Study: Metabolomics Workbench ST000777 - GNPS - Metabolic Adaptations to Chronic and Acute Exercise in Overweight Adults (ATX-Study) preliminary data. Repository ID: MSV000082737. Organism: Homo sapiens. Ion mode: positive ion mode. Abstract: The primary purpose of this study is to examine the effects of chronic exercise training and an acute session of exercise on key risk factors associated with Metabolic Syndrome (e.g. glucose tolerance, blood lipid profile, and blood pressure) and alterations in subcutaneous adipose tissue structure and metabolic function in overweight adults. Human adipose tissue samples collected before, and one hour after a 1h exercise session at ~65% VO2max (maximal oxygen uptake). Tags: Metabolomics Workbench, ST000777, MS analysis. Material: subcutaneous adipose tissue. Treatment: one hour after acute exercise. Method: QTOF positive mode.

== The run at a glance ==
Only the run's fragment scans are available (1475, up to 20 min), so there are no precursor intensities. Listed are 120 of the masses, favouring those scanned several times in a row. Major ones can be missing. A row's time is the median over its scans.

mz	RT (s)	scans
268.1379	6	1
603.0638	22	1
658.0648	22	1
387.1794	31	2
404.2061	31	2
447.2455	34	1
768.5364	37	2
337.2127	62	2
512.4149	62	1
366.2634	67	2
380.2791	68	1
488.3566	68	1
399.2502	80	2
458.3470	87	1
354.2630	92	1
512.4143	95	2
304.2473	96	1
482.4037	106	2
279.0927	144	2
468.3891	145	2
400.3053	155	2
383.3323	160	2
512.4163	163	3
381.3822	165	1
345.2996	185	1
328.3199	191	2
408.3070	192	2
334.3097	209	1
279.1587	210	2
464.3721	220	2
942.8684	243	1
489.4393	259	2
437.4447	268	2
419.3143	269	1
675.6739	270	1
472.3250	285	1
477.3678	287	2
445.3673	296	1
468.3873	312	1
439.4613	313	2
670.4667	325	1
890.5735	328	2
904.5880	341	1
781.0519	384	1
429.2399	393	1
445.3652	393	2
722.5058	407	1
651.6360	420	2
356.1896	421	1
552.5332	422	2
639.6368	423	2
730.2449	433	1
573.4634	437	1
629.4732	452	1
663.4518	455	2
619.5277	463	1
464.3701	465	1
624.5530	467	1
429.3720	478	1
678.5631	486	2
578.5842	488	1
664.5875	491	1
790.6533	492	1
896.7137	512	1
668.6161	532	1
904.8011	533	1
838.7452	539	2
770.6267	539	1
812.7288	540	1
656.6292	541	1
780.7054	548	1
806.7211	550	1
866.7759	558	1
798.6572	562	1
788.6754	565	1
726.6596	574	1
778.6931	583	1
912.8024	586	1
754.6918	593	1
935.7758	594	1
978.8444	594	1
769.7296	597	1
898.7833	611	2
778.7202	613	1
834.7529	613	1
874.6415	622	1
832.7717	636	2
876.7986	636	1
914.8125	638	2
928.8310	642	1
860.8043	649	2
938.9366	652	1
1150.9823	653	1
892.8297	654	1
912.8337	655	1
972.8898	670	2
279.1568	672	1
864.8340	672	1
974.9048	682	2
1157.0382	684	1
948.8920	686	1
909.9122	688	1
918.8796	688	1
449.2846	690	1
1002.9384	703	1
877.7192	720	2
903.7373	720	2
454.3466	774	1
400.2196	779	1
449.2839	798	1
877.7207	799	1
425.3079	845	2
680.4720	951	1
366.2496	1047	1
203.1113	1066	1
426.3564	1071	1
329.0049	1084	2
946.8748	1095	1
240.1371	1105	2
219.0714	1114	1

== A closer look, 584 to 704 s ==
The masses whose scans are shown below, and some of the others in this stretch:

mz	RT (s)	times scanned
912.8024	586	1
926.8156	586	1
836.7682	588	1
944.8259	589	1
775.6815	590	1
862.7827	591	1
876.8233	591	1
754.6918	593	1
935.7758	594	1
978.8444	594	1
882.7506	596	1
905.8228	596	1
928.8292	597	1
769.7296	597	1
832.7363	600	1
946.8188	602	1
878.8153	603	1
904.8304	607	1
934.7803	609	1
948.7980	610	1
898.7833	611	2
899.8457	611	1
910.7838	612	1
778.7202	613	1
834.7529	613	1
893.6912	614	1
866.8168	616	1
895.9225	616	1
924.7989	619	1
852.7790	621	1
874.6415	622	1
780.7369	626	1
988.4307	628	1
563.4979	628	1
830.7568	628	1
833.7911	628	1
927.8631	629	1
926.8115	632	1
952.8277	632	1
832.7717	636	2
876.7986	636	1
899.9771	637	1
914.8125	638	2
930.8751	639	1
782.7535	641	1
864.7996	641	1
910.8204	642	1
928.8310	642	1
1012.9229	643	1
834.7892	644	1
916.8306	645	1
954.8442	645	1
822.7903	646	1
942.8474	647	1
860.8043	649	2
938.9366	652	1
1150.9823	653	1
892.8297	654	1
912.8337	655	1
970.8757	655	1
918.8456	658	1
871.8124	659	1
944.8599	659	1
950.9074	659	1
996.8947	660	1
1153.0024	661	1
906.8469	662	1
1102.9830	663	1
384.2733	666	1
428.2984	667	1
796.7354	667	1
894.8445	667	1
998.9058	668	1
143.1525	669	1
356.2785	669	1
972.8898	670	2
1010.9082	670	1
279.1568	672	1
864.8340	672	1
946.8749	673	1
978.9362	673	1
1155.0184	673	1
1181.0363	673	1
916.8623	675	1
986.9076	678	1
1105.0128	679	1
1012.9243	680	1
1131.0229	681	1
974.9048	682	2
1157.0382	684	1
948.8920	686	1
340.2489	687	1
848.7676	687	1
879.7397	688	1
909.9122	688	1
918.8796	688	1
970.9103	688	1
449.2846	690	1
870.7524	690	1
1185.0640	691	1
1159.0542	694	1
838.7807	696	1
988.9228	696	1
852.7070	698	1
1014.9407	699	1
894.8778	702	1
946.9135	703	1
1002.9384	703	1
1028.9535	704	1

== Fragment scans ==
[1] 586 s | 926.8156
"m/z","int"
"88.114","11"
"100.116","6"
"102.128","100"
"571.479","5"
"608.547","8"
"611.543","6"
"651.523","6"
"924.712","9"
Ion formula probably C59H108NO6+. Confidence 0.87. Class: Glycerolipids.
Peaks:
- 611.543 C41H71O3+

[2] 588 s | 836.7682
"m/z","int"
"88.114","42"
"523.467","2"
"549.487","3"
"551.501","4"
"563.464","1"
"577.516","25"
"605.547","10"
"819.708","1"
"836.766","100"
Ion formula C52H102NO6+; adduct and structure open.

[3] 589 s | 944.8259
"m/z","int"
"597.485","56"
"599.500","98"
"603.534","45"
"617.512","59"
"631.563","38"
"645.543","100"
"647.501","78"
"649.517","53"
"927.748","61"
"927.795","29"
Ion formula probably C59H110NO7+. This ion alone may not settle the call. Confidence 0.53.
Peaks:
- 599.500 C39H67O4+
- 603.534 C39H71O4+
- 617.512 C39H69O5+
- 631.563 C41H75O4+
- 645.543 C41H73O5+

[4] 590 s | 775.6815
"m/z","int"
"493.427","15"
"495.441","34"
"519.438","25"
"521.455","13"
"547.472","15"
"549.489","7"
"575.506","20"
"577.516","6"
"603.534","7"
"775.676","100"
Likely formula C49H90O6 ([M+H]+, ion C49H91O6+). Confidence 0.98. Class: Glycerolipids.
Peaks:
- 493.427 C31H57O4+
- 495.441 C31H59O4+
- 519.438 C33H59O4+
- 521.455 C33H61O4+
- 547.472 C35H63O4+
- 549.489 C35H65O4+
- 575.506 C37H67O4+
- 577.516 C37H69O4+ (C12H22O2 lost)
- 603.534 C39H71O4+ (C10H20O2 lost)
- 775.676 precursor

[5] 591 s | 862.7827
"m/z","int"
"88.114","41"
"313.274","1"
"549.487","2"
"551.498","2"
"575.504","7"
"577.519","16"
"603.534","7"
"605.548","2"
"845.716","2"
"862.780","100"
Ion formula C54H104NO6+; adduct and structure open.

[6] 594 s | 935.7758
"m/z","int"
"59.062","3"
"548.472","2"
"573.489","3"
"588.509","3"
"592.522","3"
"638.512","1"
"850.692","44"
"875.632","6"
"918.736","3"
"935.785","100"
Ion formula probably C59H103N2O6+. This ion alone may not settle the call. Confidence 0.64.
Peaks:
- 573.489 C37H65O4+
- 850.692 C54H92NO6+ (C5H11N lost)
- 935.785 precursor

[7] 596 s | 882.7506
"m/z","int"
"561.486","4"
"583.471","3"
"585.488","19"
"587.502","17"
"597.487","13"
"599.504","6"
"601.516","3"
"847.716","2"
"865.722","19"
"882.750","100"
triacylglycerol; TG 53:6; C56H96O6; [M+NH4]+.
Peaks:
- 561.486 C36H65O4+
- 583.471 C38H63O4+
- 585.488 C38H65O4+
- 587.502 C38H67O4+
- 597.487 C39H65O4+
- 599.504 C39H67O4+
- 601.516 C39H69O4+
- 847.716 C56H95O5+ (H2O + NH3 lost)
- 882.750 precursor

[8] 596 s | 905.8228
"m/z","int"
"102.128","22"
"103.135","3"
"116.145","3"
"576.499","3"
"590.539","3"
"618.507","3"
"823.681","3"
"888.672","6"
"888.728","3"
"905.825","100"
Ion formula probably C56H109N2O6+. This ion alone may not settle the call. Confidence 0.66.
Peaks:
- 102.128 C6H16N+
- 576.499 C36H66NO4+
- 905.825 precursor

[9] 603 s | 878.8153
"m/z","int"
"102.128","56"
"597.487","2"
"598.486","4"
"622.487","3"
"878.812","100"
Ion formula C55H108NO6+; adduct and structure open. Confidence 0.97.

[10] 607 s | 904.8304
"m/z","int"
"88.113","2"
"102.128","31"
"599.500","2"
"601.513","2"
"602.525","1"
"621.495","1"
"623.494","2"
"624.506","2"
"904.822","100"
Ion formula probably C57H110NO6+. Confidence 0.76.

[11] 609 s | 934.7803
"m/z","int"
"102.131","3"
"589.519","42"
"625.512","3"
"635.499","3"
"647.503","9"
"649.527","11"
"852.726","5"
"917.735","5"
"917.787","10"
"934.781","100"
Ion formula C60H104NO6+; adduct and structure open. Confidence 1.00. Class: Glycerolipids.
Peaks:
- 589.519 C38H69O4+
- 647.503 C43H67O4+
- 649.527 C39H71NO6+•
- 852.726 C58H94NO3+
- 917.787 C60H103NO5+•
- 934.781 precursor

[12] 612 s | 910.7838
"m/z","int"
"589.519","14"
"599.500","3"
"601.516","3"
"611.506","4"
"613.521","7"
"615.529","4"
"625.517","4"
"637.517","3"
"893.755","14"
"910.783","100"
Ion formula C58H104NO6+; adduct and structure open. Confidence 0.99. Class: Glycerolipids.
Peaks:
- 589.519 C38H69O4+
- 599.500 C39H67O4+
- 601.516 C39H69O4+
- 611.506 C40H67O4+
- 613.521 C40H69O4+
- 625.517 C41H69O4+
- 637.517 C42H69O4+
- 893.755 C58H101O6+ (NH3 lost)
- 910.783 precursor

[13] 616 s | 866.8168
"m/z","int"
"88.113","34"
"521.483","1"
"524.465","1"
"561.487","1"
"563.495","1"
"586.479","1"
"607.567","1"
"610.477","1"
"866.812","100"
Ion formula probably C54H108NO6+.

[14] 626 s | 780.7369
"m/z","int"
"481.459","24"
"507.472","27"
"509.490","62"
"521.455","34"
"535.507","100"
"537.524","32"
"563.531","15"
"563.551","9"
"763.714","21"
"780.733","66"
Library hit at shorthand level: TG O-46:1 | C49H94O5 | [M+NH4]+. Only the total of carbons and double bonds is known. Belongs to ether triacylglycerol.
Peaks:
- 481.459 C31H61O3+
- 535.507 C35H67O3+
- 537.524 C35H69O3+

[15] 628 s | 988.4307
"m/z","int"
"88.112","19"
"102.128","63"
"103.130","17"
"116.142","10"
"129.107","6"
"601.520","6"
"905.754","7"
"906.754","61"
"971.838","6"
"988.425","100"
Low-mass fragments fit 102.128 C6H16N+, 88.112 C5H14N+.

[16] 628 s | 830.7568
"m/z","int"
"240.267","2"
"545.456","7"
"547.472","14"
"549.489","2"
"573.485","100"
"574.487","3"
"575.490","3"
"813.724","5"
Likely formula C53H96O5 ([M+NH4]+, ion C53H100NO5+). Confidence 0.84.
Peaks:
- 545.456 C35H61O4+
- 547.472 C35H63O4+
- 573.485 C37H65O4+

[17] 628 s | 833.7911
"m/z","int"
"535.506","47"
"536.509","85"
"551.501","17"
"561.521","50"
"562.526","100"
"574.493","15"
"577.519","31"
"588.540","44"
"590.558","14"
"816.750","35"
Ion formula probably C54H105O5+.

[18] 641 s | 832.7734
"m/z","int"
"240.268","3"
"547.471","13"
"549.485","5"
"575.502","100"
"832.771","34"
Likely formula C53H98O5 ([M+NH4]+, ion C53H102NO5+). Confidence 0.87. Class: Glycerolipids.
Peaks:
- 547.471 C35H63O4+
- 549.485 C35H65O4+
- 575.502 C37H67O4+
- 832.771 precursor

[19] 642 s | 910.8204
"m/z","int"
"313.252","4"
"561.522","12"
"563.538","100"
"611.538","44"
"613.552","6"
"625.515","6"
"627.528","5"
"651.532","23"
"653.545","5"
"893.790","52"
Ion formula probably C59H108NO5+.
Peaks:
- 313.252 C22H33O+
- 561.522 C37H69O3+
- 563.538 C37H71O3+
- 611.538 C41H71O3+
- 613.552 C41H73O3+

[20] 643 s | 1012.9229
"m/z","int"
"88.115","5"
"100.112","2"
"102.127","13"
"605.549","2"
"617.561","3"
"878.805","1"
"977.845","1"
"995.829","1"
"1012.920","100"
Ion formula probably C65H122NO6+. A better scan would help confirm this. Confidence 0.72.
Peaks:
- 605.549 C39H73O4+
- 1012.920 precursor

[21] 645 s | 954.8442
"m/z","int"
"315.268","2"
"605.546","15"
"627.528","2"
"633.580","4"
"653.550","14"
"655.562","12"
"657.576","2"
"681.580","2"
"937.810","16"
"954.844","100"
Ion formula C61H112NO6+; adduct and structure open.

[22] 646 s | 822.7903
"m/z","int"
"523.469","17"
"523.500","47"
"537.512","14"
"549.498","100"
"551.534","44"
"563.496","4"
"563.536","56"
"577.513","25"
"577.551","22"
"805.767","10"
Ion formula C52H104NO5+; adduct and structure open.

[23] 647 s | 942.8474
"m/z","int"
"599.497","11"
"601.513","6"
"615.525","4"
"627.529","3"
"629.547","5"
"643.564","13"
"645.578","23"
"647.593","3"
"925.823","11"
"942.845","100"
Tentative: TG 57:4 (C60H108O6, [M+NH4]+). Belongs to triacylglycerol.
Peaks:
- 615.525 C39H69NO4+•
- 629.547 C41H73O4+
- 643.564 C42H75O4+
- 942.845 precursor

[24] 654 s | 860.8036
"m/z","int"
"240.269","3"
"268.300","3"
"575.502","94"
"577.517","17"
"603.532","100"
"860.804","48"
Likely formula C55H102O5 ([M+NH4]+, ion C55H106NO5+). Confidence 0.97. Class: Glycerolipids.
Peaks:
- 575.502 C37H67O4+
- 577.517 C37H69O4+
- 603.532 C39H71O4+
- 860.804 precursor

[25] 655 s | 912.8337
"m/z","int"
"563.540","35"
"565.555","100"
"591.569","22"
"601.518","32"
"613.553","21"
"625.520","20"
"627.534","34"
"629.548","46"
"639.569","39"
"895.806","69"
Likely formula C59H106O5 ([M+NH4]+, ion C59H110NO5+). Confidence 0.98. Class: Glycerolipids.
Peaks:
- 563.540 C37H71O3+
- 565.555 C37H73O3+
- 591.569 C39H75O3+
- 601.518 C39H69O4+
- 613.553 C41H73O3+
- 627.534 C41H71O4+
- 629.548 C41H73O4+
- 639.569 C43H75O3+

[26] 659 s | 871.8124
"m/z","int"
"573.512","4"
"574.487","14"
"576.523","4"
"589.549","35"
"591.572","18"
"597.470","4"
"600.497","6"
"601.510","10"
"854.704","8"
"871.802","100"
Ion formula probably C57H107O5+. This ion alone may not settle the call.

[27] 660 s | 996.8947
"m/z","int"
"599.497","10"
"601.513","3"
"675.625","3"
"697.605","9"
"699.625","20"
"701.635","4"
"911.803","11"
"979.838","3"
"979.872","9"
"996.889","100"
Likely formula C64H114O6 ([M+NH4]+, ion C64H118NO6+). Confidence 0.94. Class: Glycerolipids.
Peaks:
- 675.625 C44H83O4+
- 699.625 C46H83O4+
- 701.635 C45H83NO4+•
- 911.803 C59H107O6+ (C5H11N lost)
- 979.872 C64H115O6+ (NH3 lost)
- 996.889 precursor

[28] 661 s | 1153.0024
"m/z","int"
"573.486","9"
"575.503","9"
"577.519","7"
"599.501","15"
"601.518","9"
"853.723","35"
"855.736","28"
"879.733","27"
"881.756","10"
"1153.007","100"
Ion formula C73H134NO8+; adduct and structure open.

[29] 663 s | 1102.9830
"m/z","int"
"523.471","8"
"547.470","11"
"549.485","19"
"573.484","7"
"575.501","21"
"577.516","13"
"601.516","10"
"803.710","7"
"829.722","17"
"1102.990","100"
Ion formula probably C69H132NO8+.

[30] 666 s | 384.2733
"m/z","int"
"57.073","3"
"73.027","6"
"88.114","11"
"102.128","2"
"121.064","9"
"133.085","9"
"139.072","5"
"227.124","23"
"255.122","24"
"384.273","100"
Ion formula probably C21H38NO5+. A better scan would help confirm this.

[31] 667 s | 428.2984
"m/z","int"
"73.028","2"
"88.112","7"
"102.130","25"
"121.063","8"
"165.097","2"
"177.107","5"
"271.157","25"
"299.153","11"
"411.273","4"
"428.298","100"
Neutral losses: NH3 to 411.273. Low-mass fragments fit 88.112 C5H14N+, 73.028 C3H5O2+.

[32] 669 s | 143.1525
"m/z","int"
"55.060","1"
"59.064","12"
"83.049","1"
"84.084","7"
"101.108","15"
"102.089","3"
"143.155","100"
Likely formula C8H18N2 ([M+H]+, ion C8H19N2+).

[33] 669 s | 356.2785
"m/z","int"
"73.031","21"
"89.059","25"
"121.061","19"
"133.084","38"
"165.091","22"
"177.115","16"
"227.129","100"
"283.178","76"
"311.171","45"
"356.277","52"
Tentatively CC(C)(C)CC(C)(C)c1ccc(OCCOCCOCCO)cc1 or a related isomer (C20H34O4, [M+NH4]+).

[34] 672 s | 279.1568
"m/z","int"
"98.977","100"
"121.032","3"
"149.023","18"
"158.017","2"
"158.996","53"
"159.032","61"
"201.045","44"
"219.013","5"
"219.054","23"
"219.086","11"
Likely calcium adduct ion: CaC10H27N2O4+. Confidence 0.73.

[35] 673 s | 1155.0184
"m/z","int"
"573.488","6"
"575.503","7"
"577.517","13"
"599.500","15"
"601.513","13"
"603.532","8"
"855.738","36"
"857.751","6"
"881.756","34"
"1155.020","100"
Ion formula C73H136NO8+; adduct and structure open.

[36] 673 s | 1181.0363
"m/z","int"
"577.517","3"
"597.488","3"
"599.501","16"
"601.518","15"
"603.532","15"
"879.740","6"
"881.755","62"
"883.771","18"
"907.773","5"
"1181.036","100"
Ion formula probably C75H138NO8+. Confidence 0.65. Class: Glycerolipids.
Peaks:
- 879.740 C57H99O6+
- 881.755 C57H101O6+
- 883.771 C57H103O6+
- 907.773 C59H103O6+
- 1181.036 precursor

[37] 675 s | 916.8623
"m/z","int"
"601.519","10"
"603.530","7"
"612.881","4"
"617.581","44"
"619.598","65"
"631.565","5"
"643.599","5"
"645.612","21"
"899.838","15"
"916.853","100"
Neutral losses: NH3 to 899.838.

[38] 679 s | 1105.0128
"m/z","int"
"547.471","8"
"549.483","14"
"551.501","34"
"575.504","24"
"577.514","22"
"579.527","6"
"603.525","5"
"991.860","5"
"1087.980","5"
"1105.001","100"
Ion formula C69H134NO8+; adduct and structure open.

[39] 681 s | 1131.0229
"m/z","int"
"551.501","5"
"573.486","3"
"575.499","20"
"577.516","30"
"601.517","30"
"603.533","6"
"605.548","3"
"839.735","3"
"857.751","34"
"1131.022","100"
Ion formula C71H136NO8+; adduct and structure open.

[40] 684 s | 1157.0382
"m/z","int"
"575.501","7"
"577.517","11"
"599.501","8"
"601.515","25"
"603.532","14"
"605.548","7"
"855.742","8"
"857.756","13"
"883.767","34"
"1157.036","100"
Ion formula C73H138NO8+; adduct and structure open.

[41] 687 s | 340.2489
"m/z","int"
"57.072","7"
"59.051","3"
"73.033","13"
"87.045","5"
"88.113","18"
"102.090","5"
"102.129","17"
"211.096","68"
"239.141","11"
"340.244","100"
Formula candidates: C19H34NO4+ 0.17. Low-mass fragments fit 88.113 C5H14N+.

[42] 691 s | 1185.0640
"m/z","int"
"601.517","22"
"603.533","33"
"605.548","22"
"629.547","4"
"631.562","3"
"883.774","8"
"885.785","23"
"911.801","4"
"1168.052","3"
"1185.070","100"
Ion formula probably C75H140NO8+. What was isolated is the M+2 isotope of that ion.

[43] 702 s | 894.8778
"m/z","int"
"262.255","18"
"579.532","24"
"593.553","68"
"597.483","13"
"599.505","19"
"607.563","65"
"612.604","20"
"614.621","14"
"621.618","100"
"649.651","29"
Ion formula probably C57H116NO5+.

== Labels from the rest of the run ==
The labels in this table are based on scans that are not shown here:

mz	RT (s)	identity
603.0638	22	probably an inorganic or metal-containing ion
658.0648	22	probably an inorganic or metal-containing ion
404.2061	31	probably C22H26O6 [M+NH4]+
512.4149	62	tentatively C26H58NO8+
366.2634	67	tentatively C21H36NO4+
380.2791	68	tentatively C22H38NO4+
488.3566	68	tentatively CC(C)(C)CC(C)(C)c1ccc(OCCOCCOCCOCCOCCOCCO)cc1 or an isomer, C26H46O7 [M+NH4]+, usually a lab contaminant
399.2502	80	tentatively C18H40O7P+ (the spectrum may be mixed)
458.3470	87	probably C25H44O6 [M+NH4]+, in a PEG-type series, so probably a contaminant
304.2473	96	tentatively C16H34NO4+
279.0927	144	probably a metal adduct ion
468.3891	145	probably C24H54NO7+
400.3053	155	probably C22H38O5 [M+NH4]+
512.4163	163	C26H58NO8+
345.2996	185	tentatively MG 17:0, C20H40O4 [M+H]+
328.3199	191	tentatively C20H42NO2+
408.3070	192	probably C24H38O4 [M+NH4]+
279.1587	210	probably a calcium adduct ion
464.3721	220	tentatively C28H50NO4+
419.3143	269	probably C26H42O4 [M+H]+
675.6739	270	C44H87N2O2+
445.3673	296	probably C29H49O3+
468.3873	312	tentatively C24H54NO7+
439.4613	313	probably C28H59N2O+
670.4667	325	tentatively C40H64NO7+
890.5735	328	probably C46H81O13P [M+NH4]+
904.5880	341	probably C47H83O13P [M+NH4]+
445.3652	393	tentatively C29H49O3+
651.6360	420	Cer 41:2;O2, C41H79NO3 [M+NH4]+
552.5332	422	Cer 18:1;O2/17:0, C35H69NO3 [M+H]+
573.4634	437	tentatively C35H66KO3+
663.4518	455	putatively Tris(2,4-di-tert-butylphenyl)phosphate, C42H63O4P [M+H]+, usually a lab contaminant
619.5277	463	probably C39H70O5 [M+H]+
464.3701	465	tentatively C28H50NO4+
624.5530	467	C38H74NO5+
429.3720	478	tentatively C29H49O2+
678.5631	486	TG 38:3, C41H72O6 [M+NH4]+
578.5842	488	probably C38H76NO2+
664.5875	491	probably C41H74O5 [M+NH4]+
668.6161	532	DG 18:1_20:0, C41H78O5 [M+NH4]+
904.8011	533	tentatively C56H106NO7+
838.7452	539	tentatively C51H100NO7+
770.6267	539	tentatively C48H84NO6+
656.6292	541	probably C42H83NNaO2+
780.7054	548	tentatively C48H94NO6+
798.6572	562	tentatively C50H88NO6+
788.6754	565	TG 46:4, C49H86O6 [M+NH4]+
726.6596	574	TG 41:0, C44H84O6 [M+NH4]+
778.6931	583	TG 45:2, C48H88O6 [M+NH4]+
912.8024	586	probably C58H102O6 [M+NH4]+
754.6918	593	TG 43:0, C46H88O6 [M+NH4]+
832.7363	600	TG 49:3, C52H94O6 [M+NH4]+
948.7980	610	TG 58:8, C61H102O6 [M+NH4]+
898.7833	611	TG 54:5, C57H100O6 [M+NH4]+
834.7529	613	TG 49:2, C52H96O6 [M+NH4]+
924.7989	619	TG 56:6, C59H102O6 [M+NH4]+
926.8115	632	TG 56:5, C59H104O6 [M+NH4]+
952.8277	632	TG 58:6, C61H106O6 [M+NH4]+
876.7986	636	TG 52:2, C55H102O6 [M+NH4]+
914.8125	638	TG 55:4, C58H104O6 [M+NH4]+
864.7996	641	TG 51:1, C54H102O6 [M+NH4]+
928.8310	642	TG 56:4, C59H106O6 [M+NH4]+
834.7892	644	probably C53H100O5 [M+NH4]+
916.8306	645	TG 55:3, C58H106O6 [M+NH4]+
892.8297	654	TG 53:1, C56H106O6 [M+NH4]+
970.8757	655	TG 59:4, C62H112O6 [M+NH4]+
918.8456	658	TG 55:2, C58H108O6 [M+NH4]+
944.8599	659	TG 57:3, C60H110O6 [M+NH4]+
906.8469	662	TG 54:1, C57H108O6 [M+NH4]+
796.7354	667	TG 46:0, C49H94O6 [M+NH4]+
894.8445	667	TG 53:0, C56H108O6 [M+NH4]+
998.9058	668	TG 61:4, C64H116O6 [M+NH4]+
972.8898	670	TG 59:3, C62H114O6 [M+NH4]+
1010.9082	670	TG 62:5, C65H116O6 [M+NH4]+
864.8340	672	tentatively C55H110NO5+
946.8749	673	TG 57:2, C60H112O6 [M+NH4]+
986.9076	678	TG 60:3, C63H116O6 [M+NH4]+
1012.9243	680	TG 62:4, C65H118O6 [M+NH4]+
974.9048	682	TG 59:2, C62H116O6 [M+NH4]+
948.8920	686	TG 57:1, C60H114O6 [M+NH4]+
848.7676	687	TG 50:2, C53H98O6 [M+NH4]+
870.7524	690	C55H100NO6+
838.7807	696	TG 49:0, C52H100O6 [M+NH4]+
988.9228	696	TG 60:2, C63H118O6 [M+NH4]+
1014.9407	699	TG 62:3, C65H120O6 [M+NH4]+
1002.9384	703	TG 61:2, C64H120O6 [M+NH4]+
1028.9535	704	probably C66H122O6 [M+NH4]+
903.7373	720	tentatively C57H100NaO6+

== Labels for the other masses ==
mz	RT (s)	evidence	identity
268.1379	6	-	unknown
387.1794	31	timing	probably [M+H]+ of the molecule that gives 404.2061 (C22H26O6)
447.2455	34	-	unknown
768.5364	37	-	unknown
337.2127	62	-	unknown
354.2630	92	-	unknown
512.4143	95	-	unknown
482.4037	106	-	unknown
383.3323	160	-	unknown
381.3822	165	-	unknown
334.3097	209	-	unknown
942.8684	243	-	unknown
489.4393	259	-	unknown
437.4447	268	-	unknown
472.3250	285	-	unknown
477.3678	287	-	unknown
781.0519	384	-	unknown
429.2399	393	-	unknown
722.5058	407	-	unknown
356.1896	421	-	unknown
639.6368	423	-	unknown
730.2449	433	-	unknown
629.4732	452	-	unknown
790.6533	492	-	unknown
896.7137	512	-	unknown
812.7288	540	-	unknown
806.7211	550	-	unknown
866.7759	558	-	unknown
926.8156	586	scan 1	tentatively C59H108NO6+
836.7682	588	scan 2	probably C52H102NO6+
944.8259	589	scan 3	tentatively C59H110NO7+
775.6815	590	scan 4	probably C49H90O6 [M+H]+
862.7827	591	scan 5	probably C54H104NO6+
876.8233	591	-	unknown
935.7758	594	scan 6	tentatively C59H103N2O6+
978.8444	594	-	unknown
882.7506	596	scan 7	TG 53:6, C56H96O6 [M+NH4]+
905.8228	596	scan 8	tentatively C56H109N2O6+
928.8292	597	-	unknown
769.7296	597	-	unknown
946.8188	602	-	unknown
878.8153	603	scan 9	C55H108NO6+
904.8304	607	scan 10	tentatively C57H110NO6+
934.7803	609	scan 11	C60H104NO6+
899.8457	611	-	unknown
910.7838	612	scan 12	C58H104NO6+
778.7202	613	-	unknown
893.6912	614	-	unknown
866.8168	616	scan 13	tentatively C54H108NO6+
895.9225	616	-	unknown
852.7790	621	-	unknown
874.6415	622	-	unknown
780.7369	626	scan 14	putatively TG O-46:1, C49H94O5 [M+NH4]+
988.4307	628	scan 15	unknown
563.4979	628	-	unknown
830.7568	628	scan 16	probably C53H96O5 [M+NH4]+
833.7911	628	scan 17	tentatively C54H105O5+
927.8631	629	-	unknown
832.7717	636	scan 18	probably C53H98O5 [M+NH4]+
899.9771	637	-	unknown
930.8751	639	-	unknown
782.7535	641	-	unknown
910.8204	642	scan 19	tentatively C59H108NO5+
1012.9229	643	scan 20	tentatively C65H122NO6+
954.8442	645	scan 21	probably C61H112NO6+
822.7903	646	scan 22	probably C52H104NO5+
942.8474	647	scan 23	tentatively TG 57:4 or an isomer, C60H108O6 [M+NH4]+
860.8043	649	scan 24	probably C55H102O5 [M+NH4]+
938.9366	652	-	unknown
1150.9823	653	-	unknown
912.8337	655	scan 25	probably C59H106O5 [M+NH4]+
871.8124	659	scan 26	tentatively C57H107O5+
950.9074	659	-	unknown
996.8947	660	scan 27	probably C64H114O6 [M+NH4]+
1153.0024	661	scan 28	probably C73H134NO8+
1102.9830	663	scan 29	tentatively C69H132NO8+
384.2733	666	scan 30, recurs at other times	tentatively C21H38NO5+ (perhaps background, or a peak's tail)
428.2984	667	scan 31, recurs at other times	unknown (perhaps background, or a peak's tail)
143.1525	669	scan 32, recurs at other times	probably C8H18N2 [M+H]+ (perhaps background, or a peak's tail)
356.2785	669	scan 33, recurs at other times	tentatively CC(C)(C)CC(C)(C)c1ccc(OCCOCCOCCO)cc1 or an isomer, C20H34O4 [M+NH4]+, usually a lab contaminant (perhaps background, or a peak's tail)
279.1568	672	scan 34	probably a calcium adduct ion
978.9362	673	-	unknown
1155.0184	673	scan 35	probably C73H136NO8+
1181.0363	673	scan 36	tentatively C75H138NO8+
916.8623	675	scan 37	unknown
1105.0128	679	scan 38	probably C69H134NO8+
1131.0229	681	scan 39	probably C71H136NO8+
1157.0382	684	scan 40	probably C73H138NO8+
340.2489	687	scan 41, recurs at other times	unknown (perhaps background, or a peak's tail)
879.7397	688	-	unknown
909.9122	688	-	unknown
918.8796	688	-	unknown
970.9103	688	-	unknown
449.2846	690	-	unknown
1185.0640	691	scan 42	perhaps an isotope peak of C75H140NO8+
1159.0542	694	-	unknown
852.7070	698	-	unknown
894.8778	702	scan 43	tentatively C57H116NO5+
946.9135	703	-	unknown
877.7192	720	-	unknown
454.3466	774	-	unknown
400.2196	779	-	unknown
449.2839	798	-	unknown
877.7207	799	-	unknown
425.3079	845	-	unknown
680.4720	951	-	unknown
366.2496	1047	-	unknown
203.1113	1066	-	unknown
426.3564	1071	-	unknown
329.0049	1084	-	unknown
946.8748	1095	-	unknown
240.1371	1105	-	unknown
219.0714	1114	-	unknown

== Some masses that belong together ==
- At 31 s, 2 masses probably come from one molecule, C22H26O6: 404.2061 [M+NH4]+ and 387.1794 [M+H]+.